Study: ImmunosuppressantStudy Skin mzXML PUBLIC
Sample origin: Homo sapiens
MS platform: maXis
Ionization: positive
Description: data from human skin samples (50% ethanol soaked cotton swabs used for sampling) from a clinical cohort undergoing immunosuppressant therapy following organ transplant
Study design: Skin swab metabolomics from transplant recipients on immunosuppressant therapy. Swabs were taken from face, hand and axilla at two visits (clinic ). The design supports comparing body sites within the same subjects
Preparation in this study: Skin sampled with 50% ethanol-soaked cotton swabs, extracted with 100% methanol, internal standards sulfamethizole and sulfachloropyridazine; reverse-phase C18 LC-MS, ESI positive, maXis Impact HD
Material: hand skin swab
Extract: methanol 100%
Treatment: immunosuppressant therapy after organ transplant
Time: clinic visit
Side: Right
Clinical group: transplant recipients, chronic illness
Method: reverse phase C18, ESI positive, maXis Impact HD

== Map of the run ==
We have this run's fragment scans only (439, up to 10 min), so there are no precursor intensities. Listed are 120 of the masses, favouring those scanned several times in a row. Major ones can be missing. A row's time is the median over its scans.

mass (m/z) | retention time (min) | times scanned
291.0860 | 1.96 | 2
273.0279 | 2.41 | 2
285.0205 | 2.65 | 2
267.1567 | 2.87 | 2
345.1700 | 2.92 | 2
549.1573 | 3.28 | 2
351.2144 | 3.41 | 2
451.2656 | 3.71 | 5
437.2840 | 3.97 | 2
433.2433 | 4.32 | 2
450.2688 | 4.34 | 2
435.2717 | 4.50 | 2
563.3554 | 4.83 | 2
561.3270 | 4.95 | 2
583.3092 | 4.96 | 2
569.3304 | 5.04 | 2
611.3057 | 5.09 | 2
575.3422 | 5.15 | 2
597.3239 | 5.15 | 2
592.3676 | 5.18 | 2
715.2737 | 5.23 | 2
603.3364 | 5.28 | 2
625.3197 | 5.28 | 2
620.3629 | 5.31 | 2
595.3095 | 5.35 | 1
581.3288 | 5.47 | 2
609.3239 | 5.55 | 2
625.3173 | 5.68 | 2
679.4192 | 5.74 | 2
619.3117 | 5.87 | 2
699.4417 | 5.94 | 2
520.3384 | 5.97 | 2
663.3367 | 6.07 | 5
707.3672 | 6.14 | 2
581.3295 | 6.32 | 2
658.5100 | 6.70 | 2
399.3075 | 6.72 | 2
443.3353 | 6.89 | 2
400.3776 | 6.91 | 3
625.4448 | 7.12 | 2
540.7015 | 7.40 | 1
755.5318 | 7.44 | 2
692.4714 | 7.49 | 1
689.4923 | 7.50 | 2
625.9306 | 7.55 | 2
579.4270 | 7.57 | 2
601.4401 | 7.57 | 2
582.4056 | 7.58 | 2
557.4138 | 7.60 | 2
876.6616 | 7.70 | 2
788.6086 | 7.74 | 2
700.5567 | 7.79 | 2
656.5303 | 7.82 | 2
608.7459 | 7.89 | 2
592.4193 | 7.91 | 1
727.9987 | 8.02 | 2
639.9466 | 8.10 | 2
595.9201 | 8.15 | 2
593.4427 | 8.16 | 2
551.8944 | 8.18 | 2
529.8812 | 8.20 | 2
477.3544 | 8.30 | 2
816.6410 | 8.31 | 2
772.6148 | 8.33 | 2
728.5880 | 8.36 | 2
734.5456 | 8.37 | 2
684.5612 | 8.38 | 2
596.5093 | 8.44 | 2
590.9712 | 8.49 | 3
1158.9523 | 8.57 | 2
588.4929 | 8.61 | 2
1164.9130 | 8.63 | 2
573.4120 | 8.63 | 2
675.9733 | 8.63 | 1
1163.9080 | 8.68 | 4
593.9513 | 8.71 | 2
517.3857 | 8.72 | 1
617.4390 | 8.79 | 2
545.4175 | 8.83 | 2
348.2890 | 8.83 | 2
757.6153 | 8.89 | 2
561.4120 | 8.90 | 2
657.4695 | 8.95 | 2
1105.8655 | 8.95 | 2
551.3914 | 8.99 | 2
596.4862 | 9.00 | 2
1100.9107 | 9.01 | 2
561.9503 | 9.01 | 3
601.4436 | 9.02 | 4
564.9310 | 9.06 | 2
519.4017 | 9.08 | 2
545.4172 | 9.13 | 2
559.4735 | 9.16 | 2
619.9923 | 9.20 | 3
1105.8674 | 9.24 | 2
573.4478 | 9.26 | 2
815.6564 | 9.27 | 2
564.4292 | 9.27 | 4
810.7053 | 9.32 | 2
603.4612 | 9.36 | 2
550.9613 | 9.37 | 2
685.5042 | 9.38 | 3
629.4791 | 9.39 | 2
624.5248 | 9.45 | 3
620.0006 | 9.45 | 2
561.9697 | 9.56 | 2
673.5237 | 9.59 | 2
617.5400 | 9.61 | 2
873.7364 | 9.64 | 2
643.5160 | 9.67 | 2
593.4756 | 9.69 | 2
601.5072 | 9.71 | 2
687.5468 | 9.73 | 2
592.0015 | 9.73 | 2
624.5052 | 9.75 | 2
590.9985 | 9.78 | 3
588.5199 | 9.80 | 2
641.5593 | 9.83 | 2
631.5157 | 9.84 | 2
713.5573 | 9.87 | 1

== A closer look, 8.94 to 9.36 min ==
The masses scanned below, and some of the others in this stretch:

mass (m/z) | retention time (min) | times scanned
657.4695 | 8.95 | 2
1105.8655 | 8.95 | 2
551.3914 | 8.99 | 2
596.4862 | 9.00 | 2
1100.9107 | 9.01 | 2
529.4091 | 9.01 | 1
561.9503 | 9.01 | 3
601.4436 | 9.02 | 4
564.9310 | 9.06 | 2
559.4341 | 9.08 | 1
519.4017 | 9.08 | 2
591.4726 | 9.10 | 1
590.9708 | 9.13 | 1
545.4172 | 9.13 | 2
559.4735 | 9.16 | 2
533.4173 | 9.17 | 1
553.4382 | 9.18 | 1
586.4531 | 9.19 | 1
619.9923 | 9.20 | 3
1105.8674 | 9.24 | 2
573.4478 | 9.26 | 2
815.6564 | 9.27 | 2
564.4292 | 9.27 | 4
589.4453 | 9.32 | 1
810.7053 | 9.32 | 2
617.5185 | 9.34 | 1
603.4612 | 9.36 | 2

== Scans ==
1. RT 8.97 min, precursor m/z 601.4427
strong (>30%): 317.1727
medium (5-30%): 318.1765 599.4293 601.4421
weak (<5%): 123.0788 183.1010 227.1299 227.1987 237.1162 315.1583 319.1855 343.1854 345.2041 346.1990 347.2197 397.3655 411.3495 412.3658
Ion formula probably C37H61O6+. A better scan would help confirm this.

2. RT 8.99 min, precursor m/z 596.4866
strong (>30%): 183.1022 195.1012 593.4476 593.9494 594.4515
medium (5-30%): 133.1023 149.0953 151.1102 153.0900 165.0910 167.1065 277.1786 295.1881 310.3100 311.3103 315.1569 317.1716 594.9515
The ion is C35H66NO6+. A better scan would help confirm this. Much of the strong signal is not assigned to this ion.

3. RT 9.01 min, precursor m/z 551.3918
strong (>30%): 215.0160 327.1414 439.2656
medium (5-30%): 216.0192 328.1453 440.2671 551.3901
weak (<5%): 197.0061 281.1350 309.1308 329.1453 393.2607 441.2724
C30H56NaO7+; most likely C30H56O7 as [M+Na]+. No structure assigned.
Structure candidates for C30H56O7 [M+Na]+, most likely first: tris(2-ethylhexyl) 2-hydroxypropane-1,2,3-tricarboxylate, CCCCC(CC)COC(=O)CC(O)(CC(=O)OCC(CC)CCCC)C(=O)OCC(CC)CCCC, p=0.10; trioctan-3-yl 2-hydroxypropane-1,2,3-tricarboxylate, CCCCCC(CC)OC(=O)CC(O)(CC(=O)OC(CC)CCCCC)C(=O)OC(CC)CCCCC, p=0.07; CC(C)(C)CC(C)(C)OC(=O)CC(O)(CC(=O)OC(C)(C)CC(C)(C)C)C(=O)OC(C)(C)CC(C)(C)C, p=0.06; trioctan-4-yl 2-hydroxypropane-1,2,3-tricarboxylate, CCCCC(CCC)OC(=O)CC(O)(CC(=O)OC(CCC)CCCC)C(=O)OC(CCC)CCCC, p=0.05; trioctan-2-yl 2-hydroxypropane-1,2,3-tricarboxylate, CCCCCCC(C)OC(=O)CC(O)(CC(=O)OC(C)CCCCCC)C(=O)OC(C)CCCCCC, p=0.04; other, p=0.68
Peaks: 215.0160 C6H8NaO7+; 327.1414 C14H24NaO7+; 439.2656 C22H40NaO7+; 551.3901 C30H56NaO7+ precursor

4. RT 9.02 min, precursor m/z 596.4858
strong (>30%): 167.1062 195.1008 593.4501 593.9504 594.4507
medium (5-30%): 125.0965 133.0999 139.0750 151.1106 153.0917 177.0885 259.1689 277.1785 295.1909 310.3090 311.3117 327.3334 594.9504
The ion is C35H66NO6+. A better scan would help confirm this.

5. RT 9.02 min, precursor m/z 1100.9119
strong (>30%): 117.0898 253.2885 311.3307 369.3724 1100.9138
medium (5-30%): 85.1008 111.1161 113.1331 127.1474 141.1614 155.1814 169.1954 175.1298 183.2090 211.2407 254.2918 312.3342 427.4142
C60H126NO15+; most likely C60H122O15 as [M+NH4]+. No structure assigned.
Structure candidates for C60H122O15 [M+NH4]+, most likely first: CCCCCCCCCCCCCCCCCCOCC(C)OCC(C)OCC(C)OCC(C)OCC(C)OCC(C)OCC(C)OCC(C)OCC(C)OCC(C)OCC(C)OCC(C)OCC(C)OCC(C)O (in silico), p=0.13; CCCCCCCCCCCCCCCCCCOC(C)COC(C)COC(C)COC(C)COC(C)COC(C)COC(C)COC(C)COC(C)COC(C)COC(C)COC(C)COC(C)COC(C)CO (in silico), p=0.04; other, p=0.83
Peaks: 85.1008 C6H13+; 111.1161 C8H15+; 113.1331 C8H17+; 127.1474 C9H19+; 169.1954 C12H25+; 253.2885 C18H37+; 311.3307 C21H43O+; 369.3724 C24H49O2+; 427.4142 C27H55O3+; 1100.9138 C60H126NO15+ precursor

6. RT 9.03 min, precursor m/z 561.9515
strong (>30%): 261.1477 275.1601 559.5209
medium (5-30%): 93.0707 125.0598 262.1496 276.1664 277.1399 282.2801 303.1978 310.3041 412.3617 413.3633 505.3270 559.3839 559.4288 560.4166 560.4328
Fragments with one fitting formula: 93.0707 C7H9+.

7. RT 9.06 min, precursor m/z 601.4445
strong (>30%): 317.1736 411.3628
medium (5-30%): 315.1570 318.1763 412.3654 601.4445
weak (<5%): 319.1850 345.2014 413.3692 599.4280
Ion formula probably C37H61O6+. A better scan would help confirm this.
Peaks: 317.1736 C19H25O4+; 411.3628 C29H47O+; 601.4445 C37H61O6+ precursor

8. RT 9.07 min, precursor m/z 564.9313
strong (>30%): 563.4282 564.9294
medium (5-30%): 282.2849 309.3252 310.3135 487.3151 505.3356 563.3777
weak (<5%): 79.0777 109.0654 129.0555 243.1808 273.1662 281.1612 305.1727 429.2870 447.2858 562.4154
Fragments with one fitting formula: 129.0555 C6H9O3+, 109.0654 C7H9O+.

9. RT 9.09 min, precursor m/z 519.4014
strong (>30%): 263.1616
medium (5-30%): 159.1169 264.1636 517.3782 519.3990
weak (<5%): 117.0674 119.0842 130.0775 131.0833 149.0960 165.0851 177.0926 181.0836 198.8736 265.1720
C30H56NaO5+; most likely C30H56O5 as [M+Na]+. No structure assigned. Likely class: Fatty Acyls.
Peaks: 159.1169 C12H15+; 263.1616 C14H24NaO3+; 519.3990 C30H56NaO5+ precursor

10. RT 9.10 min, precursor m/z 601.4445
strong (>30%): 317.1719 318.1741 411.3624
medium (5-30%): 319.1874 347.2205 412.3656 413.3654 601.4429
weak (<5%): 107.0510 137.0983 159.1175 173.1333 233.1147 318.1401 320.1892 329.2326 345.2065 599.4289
Ion formula probably C37H61O6+. A better scan would help confirm this.

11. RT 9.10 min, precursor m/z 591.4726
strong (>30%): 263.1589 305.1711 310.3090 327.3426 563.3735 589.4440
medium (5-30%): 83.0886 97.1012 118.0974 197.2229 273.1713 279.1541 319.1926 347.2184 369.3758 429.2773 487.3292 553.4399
Fragments with one fitting formula: 118.0974 C4H12N3O+, 97.1012 C7H13+.

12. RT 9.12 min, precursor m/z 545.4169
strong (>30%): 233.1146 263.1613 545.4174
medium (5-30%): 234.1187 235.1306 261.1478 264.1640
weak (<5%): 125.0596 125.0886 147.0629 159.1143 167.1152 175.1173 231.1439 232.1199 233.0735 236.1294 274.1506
Ion formula probably C34H57O5+. A better scan would help confirm this. Much of the strong signal is not assigned to this ion.

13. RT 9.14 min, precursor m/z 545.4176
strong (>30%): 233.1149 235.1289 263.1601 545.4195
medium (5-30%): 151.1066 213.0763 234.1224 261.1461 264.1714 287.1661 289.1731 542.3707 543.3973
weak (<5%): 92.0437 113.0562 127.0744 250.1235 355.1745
Ion formula probably C34H57O5+. A better scan would help confirm this.

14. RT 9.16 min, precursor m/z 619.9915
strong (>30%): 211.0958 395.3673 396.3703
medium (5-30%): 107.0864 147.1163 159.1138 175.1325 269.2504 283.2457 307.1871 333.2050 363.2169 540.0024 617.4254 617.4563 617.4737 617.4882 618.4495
Fragments with one fitting formula: 147.1163 C11H15+, 107.0864 C8H11+.

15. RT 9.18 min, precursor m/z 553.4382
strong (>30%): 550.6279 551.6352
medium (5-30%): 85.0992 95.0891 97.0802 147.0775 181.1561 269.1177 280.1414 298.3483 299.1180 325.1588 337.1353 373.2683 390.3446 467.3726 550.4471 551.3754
No confident match or formula.

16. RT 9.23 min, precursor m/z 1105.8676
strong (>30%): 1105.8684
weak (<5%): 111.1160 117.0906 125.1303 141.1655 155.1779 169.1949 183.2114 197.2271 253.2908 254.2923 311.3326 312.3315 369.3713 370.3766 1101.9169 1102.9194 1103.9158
Ion formula probably C60H122NaO15+. This ion alone may not settle the call.

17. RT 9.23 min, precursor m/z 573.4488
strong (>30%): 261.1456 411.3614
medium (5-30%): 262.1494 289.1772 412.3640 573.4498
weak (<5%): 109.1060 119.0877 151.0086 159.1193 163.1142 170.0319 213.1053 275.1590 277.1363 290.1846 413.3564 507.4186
Ion formula probably C36H61O5+. A better scan would help confirm this. Much of the strong signal is not assigned to this ion.

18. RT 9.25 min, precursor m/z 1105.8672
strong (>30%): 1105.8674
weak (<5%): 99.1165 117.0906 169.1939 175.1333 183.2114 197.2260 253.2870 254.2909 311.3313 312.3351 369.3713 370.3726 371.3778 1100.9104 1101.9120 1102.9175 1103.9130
Ion formula probably C60H122NaO15+. This ion alone may not settle the call.

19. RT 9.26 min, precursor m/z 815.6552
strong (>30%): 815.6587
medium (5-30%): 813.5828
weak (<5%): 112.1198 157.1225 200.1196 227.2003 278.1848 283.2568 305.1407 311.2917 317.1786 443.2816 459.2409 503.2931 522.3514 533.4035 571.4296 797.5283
Ion formula probably C45H92NaO10+. This ion alone may not settle the call.

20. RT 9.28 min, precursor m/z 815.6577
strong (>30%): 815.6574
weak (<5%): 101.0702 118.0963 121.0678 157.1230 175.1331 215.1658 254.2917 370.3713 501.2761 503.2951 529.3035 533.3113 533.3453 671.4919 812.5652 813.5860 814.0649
Ion formula probably C45H92NaO10+. This ion alone may not settle the call.

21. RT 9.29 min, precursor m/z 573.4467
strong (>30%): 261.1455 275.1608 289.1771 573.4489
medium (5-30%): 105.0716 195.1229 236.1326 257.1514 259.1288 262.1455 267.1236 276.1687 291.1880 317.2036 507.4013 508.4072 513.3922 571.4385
Unknown.

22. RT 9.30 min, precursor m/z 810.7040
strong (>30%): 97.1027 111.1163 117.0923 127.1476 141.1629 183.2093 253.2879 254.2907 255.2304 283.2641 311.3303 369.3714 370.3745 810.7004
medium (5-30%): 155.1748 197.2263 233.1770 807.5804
Ion formula probably C45H96NO10+.

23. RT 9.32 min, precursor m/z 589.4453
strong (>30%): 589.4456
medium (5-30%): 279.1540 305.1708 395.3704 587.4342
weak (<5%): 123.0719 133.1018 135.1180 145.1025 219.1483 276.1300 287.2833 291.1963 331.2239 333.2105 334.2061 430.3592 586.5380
Ion formula probably C36H61O6+. A better scan would help confirm this.

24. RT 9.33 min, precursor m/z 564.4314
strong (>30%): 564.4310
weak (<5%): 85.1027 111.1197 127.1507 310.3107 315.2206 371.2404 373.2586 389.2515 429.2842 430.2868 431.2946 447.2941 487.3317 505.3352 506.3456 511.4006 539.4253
Ion formula probably C32H60NaO6+. What was isolated is the M+1 isotope of that ion.

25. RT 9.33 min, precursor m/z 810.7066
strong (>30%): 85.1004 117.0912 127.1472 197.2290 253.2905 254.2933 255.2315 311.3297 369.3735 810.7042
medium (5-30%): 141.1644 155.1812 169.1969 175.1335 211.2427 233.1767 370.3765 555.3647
Ion formula probably C45H96NO10+. Likely class: Organooxygen compounds.
Peaks: 85.1004 C6H13+; 117.0912 C6H13O2+; 127.1472 C9H19+; 141.1644 C10H21+; 175.1335 C9H19O3+; 211.2427 C15H31+; 233.1767 C15H23NO+•; 253.2905 C18H37+; 255.2315 C16H31O2+; 311.3297 C21H43O+; 369.3735 C24H49O2+; 810.7042 C45H96NO10+ precursor

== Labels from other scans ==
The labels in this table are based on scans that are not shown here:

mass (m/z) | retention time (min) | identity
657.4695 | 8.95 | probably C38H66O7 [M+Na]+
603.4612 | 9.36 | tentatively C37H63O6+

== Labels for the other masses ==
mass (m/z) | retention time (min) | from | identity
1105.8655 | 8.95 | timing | probably [M+Na]+ of the molecule that gives 1100.9107 (C60H122O15)
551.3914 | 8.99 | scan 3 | probably C30H56O7 [M+Na]+
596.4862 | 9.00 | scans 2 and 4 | probably C35H66NO6+ (the spectrum may be mixed)
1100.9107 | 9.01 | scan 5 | probably C60H122O15 [M+NH4]+
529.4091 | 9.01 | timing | probably [M+H]+ of the molecule that gives 551.3914 (C30H56O7)
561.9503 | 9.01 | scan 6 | unknown
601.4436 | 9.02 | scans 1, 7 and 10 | tentatively C37H61O6+
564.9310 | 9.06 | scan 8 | unknown
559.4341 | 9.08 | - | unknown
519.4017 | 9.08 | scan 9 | probably C30H56O5 [M+Na]+
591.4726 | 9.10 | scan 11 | unknown
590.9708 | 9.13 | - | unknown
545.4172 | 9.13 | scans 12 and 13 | tentatively C34H57O5+ (the spectrum may be mixed)
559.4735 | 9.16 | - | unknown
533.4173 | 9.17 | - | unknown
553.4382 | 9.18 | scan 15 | unknown
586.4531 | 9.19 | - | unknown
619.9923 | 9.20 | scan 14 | unknown
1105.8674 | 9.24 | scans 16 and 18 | tentatively C60H122NaO15+
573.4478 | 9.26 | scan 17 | tentatively C36H61O5+ (the spectrum may be mixed)
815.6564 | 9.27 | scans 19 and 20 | tentatively C45H92NaO10+
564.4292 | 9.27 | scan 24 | perhaps an isotope peak of C32H60NaO6+
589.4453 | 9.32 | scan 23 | tentatively C36H61O6+
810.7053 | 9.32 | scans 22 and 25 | tentatively C45H96NO10+
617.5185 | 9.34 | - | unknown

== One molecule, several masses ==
- At 8.99 min, 2 masses probably come from one molecule, C30H56O7: 551.3914 [M+Na]+ and 529.4091 [M+H]+.
- At 9.01 min, 2 masses probably come from one molecule, C60H122O15: 1100.9107 [M+NH4]+ and 1105.8655 [M+Na]+.